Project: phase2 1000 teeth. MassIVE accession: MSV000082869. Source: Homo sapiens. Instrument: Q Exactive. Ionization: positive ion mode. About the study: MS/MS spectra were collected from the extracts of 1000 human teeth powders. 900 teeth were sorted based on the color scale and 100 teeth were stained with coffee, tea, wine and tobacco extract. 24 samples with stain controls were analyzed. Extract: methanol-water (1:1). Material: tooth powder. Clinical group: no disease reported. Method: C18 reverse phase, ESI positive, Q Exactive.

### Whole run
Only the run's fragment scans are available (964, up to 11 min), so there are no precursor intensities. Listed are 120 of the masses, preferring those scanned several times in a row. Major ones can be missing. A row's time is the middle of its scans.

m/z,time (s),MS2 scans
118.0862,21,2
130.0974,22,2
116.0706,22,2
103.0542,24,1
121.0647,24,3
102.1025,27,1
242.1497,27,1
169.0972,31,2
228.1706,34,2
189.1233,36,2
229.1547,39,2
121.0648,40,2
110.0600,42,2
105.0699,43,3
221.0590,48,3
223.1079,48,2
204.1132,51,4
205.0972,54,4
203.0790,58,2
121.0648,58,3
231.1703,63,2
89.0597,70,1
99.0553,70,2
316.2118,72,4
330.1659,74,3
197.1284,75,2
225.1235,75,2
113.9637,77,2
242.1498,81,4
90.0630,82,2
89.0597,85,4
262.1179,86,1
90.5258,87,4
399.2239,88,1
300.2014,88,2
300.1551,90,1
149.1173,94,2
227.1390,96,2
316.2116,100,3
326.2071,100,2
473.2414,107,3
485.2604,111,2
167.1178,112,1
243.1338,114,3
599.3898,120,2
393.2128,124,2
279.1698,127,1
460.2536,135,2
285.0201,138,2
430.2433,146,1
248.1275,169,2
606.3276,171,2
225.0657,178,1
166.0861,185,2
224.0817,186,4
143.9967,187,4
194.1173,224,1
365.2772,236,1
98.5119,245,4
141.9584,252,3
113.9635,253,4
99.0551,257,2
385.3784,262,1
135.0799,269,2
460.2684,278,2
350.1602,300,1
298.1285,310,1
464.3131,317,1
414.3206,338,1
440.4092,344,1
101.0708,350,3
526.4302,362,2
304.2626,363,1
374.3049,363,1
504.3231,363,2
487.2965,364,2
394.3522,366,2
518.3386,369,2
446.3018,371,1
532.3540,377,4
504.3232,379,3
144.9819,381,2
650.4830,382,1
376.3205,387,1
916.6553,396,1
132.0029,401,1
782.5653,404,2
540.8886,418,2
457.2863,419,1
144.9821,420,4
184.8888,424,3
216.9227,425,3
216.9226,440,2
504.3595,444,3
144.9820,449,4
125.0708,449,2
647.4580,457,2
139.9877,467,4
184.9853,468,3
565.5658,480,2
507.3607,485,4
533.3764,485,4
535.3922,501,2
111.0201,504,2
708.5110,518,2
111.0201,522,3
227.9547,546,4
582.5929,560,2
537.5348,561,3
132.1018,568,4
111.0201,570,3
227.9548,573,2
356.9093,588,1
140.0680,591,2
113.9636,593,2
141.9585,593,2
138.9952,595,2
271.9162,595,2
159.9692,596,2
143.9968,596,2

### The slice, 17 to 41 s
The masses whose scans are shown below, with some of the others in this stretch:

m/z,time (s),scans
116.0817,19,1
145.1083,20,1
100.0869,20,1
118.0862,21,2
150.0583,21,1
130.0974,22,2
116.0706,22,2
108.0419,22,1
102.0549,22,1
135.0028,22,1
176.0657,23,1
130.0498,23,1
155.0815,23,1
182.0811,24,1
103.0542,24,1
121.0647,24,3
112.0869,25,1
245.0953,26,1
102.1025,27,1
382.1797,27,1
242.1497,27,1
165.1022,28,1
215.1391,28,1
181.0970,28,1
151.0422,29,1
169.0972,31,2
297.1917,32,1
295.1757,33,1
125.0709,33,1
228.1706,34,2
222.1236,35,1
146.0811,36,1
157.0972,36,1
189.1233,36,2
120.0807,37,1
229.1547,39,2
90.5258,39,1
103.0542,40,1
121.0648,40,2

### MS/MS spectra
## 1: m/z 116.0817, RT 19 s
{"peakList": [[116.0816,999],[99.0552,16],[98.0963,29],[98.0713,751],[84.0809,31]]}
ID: C4H10N3O+; most likely C4H9N3O as [M+H]+. No structure assigned. Confidence 0.96.

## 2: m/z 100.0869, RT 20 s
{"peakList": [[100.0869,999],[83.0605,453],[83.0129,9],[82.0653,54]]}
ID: C4H10N3+; most likely C4H9N3 as [M+H]+. No structure assigned. Confidence 0.92.

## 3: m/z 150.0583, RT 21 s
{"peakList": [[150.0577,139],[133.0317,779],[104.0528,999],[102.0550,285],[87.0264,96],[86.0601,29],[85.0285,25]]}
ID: Fragments: 133.0317 C5H9O2S+, 104.0528 C4H10NS+, 102.0550 C4H8NO2+. C5H11NO2S, seen as [M+H]+; assigned to Methionine, CSCCC(N)C(=O)O. Confidence 0.91. Class: Carboxylic acids and derivatives.
Ranked candidates for C5H11NO2S [M+H]+: Methionine, CSCCC(N)C(=O)O, p=0.91; other, p=0.09

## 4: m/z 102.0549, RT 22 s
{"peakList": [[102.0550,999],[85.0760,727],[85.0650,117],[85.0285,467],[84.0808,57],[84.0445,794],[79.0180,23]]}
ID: Fragment formulas: 85.0285 C4H5O2+, 84.0445 C4H6NO+. The ion is C4H8NO2+. Possibly formed in the source. Confidence 1.00.

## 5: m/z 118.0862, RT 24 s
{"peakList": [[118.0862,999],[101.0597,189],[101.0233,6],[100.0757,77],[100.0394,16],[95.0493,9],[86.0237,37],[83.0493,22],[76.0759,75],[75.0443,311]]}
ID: Peaks explained: 101.0597 C5H9O2+, 100.0757 C5H10NO+, 83.0493 C5H7O+, 76.0759 C3H10NO+, 75.0443 C3H7O2+. The ion is C5H12NO2+. Confidence 1.00.

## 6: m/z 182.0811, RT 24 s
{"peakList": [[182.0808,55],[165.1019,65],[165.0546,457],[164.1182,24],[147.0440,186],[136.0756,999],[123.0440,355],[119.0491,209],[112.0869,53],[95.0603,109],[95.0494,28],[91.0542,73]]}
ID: Assigned ions: 165.0546 C9H9O3+, 136.0756 C8H10NO+, 123.0440 C7H7O2+. [M+H]+, C9H11NO3, Oc1ccc(CC(N)C(=O)O)cc1, Tyrosine [level 2]. Belongs to Organic acids and derivatives / Carboxylic acids and derivatives.

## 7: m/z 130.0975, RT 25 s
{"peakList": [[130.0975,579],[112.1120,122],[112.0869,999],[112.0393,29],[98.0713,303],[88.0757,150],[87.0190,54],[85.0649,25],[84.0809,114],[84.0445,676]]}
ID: Assigned ions: 112.0869 C5H10N3+, 98.0713 C4H8N3+, 88.0757 C4H10NO+, 84.0445 C4H6NO+. The ion is C5H12N3O+. Confidence 1.00.
Ranked candidates for C5H11N3O [M+H]+: 2-hydroxypyrrolidine-1-carboximidamide, N=C(N)N1CCCC1O, p=0.06; 4-guanidinobutanal, N=C(N)NCCCC=O, p=0.05; other, p=0.89

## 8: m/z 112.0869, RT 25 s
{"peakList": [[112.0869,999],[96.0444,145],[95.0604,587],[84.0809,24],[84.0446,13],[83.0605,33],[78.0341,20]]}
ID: Assigned ions: 95.0604 C5H7N2+, 83.0605 C4H7N2+. The ion is C5H10N3+. Confidence 1.00.

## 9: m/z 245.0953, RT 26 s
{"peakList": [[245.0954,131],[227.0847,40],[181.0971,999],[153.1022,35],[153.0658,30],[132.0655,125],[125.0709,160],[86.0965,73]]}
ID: Assigned product ions: 181.0971 C9H13N2O2+, 132.0655 C5H10NO3+, 125.0709 C6H9N2O+, 86.0965 C5H12N+. The ion is C10H17N2O3S+. Confidence 1.00. Class: Carboxylic acids and derivatives.

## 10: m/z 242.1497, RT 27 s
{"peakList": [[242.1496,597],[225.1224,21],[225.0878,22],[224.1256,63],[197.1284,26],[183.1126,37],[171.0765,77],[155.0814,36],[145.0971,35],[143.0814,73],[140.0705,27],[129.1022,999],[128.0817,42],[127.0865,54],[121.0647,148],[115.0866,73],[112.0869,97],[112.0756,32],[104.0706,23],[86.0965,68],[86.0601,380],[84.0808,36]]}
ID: Fragment formulas: 171.0765 C7H11N2O3+, 129.1022 C6H13N2O+, 121.0647 C8H9O+, 115.0866 C5H11N2O+, 112.0869 C5H10N3+, 86.0601 C4H8NO+. The ion is C11H20N3O3+. Confidence 0.99.

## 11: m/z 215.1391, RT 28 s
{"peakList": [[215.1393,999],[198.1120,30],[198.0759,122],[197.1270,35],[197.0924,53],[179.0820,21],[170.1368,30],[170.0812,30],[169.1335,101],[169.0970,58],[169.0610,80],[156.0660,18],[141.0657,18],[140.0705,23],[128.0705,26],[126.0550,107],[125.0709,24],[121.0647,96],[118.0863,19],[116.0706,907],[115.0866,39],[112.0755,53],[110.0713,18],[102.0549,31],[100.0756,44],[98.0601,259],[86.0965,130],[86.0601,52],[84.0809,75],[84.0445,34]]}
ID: C10H19N2O3+; most likely C10H18N2O3 as [M+H]+. No structure assigned. Confidence 0.98. Class: Carboxylic acids and derivatives.

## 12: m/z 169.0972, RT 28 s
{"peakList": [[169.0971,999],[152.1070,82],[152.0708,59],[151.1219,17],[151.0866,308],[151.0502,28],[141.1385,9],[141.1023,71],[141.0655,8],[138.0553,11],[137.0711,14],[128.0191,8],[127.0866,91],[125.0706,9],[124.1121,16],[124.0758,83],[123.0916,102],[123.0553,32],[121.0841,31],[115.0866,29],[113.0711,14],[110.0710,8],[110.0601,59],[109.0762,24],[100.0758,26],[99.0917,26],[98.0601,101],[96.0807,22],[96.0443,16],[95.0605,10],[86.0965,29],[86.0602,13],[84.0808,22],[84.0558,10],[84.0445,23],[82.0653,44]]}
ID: The ion is C8H13N2O2+. Confidence 1.00.

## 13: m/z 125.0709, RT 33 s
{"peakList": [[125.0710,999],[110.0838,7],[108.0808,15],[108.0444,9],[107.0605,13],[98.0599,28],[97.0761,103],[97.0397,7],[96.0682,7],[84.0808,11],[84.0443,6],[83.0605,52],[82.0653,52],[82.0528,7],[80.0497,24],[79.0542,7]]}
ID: Assigned product ions: 107.0605 C6H7N2+, 98.0599 C5H8NO+, 97.0761 C5H9N2+, 83.0605 C4H7N2+, 82.0653 C5H8N+, 80.0497 C5H6N+. C6H9N2O+; most likely C6H8N2O as [M+H]+. No structure assigned. Confidence 0.94.
Ranked candidates for C6H8N2O [M+H]+: 4,6-dimethyl-1H-pyrimidin-2-one, Cc1cc(C)[nH]c(=O)n1, p=0.07; 6-methyl-2-methylidene-1H-pyrimidin-4-one, C=C1NC(=O)C=C(C)N1, p=0.06; other, p=0.87

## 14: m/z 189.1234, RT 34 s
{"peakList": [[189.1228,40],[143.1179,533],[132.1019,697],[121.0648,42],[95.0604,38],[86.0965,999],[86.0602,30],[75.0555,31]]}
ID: Peaks explained: 143.1179 C7H15N2O+, 132.1019 C6H14NO2+, 86.0965 C5H12N+. C8H17N2O3+; most likely C8H16N2O3 as [M+H]+. No structure assigned. Confidence 0.98. Class: Carboxylic acids and derivatives.
Ranked candidates for C8H16N2O3 [M+H]+: Gly-Ile, CCC(C)C(NC(=O)CN)C(=O)O, p=0.16; Gly-Leu, CC(C)CC(NC(=O)CN)C(=O)O, p=0.12; other, p=0.72

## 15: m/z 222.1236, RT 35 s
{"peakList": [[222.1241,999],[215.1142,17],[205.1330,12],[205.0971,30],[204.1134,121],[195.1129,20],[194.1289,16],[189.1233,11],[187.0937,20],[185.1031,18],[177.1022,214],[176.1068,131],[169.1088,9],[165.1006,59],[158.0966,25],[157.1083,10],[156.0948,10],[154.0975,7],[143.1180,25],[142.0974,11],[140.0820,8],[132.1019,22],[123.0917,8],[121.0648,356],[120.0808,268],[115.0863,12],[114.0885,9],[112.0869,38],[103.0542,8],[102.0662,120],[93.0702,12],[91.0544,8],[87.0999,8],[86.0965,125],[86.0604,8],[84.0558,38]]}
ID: Assigned product ions: 204.1134 C11H14N3O+, 177.1022 C10H13N2O+, 121.0648 C8H9O+, 120.0808 C8H10N+, 102.0662 C3H8N3O+, 86.0965 C5H12N+. Tentative composition C11H16N3O2+. Confidence 0.81.

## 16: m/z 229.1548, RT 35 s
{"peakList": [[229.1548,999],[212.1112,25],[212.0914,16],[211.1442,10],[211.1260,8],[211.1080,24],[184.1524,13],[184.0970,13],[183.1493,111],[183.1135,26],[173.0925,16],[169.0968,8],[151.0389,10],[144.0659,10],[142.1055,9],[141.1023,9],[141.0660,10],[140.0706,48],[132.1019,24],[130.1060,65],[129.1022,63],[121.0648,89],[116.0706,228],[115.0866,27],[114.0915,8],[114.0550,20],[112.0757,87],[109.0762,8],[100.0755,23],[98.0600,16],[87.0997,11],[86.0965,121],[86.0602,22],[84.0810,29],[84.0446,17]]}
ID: Assigned product ions: 116.0706 C5H10NO2+, 86.0965 C5H12N+. C11H21N2O3+; most likely C11H20N2O3 as [M+H]+. No structure assigned. Confidence 0.95. Class: Carboxylic acids and derivatives.
Ranked candidates for C11H20N2O3 [M+H]+: Leucylproline, CC(C)CC(N)C(=O)N1CCCC1C(=O)O, p=0.05; Pro-ile, CCC(C)C(NC(=O)C1CCCN1)C(=O)O, p=0.04; H-Ile-Pro-OH, CCC(C)C(N)C(=O)N1CCCC1C(=O)O, p=0.04; other, p=0.87

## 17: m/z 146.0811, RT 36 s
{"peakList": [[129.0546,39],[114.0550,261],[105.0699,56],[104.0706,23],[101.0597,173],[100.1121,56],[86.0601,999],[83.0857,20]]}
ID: Fragment formulas: 114.0550 C5H8NO2+, 101.0597 C5H9O2+, 86.0601 C4H8NO+. C6H12NO3+; most likely C6H11NO3 as [M+H]+. No structure assigned. Confidence 0.98.

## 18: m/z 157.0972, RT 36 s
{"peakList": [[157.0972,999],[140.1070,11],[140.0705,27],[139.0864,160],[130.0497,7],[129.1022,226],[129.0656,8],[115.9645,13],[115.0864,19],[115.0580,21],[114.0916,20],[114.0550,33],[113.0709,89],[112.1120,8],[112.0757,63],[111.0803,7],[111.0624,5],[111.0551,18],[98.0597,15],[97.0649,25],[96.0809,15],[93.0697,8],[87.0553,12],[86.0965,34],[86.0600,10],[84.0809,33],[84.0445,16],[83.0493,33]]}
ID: Fragment formulas: 139.0864 C7H11N2O+, 129.1022 C6H13N2O+, 113.0709 C5H9N2O+. The ion is C7H13N2O2+. Confidence 1.00.

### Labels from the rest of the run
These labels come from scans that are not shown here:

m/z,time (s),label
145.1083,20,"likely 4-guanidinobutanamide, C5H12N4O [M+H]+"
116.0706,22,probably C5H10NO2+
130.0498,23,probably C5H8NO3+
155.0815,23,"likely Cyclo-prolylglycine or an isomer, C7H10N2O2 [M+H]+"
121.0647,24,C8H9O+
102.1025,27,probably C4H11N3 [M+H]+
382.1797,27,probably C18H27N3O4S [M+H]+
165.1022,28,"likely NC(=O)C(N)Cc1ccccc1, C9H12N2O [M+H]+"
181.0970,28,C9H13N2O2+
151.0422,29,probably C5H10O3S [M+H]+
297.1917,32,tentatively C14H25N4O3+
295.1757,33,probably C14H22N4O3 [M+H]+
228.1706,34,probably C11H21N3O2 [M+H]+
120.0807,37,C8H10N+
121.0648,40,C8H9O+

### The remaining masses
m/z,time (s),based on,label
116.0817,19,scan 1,probably C4H9N3O [M+H]+
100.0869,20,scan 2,probably C4H9N3 [M+H]+
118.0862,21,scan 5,C5H12NO2+
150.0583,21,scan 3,"Methionine, C5H11NO2S [M+H]+"
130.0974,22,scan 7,C5H12N3O+
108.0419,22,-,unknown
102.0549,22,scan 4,C4H8NO2+
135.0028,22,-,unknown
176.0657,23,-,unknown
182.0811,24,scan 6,"putatively Tyrosine, C9H11NO3 [M+H]+"
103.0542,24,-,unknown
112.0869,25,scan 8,C5H10N3+
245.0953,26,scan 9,C10H17N2O3S+
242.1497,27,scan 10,C11H20N3O3+
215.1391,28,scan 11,probably C10H18N2O3 [M+H]+
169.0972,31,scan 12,C8H13N2O2+
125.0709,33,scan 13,probably C6H8N2O [M+H]+
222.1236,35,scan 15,tentatively C11H16N3O2+
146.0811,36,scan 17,probably C6H11NO3 [M+H]+
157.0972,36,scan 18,C7H13N2O2+
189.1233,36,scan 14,probably C8H16N2O3 [M+H]+
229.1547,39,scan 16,probably C11H20N2O3 [M+H]+
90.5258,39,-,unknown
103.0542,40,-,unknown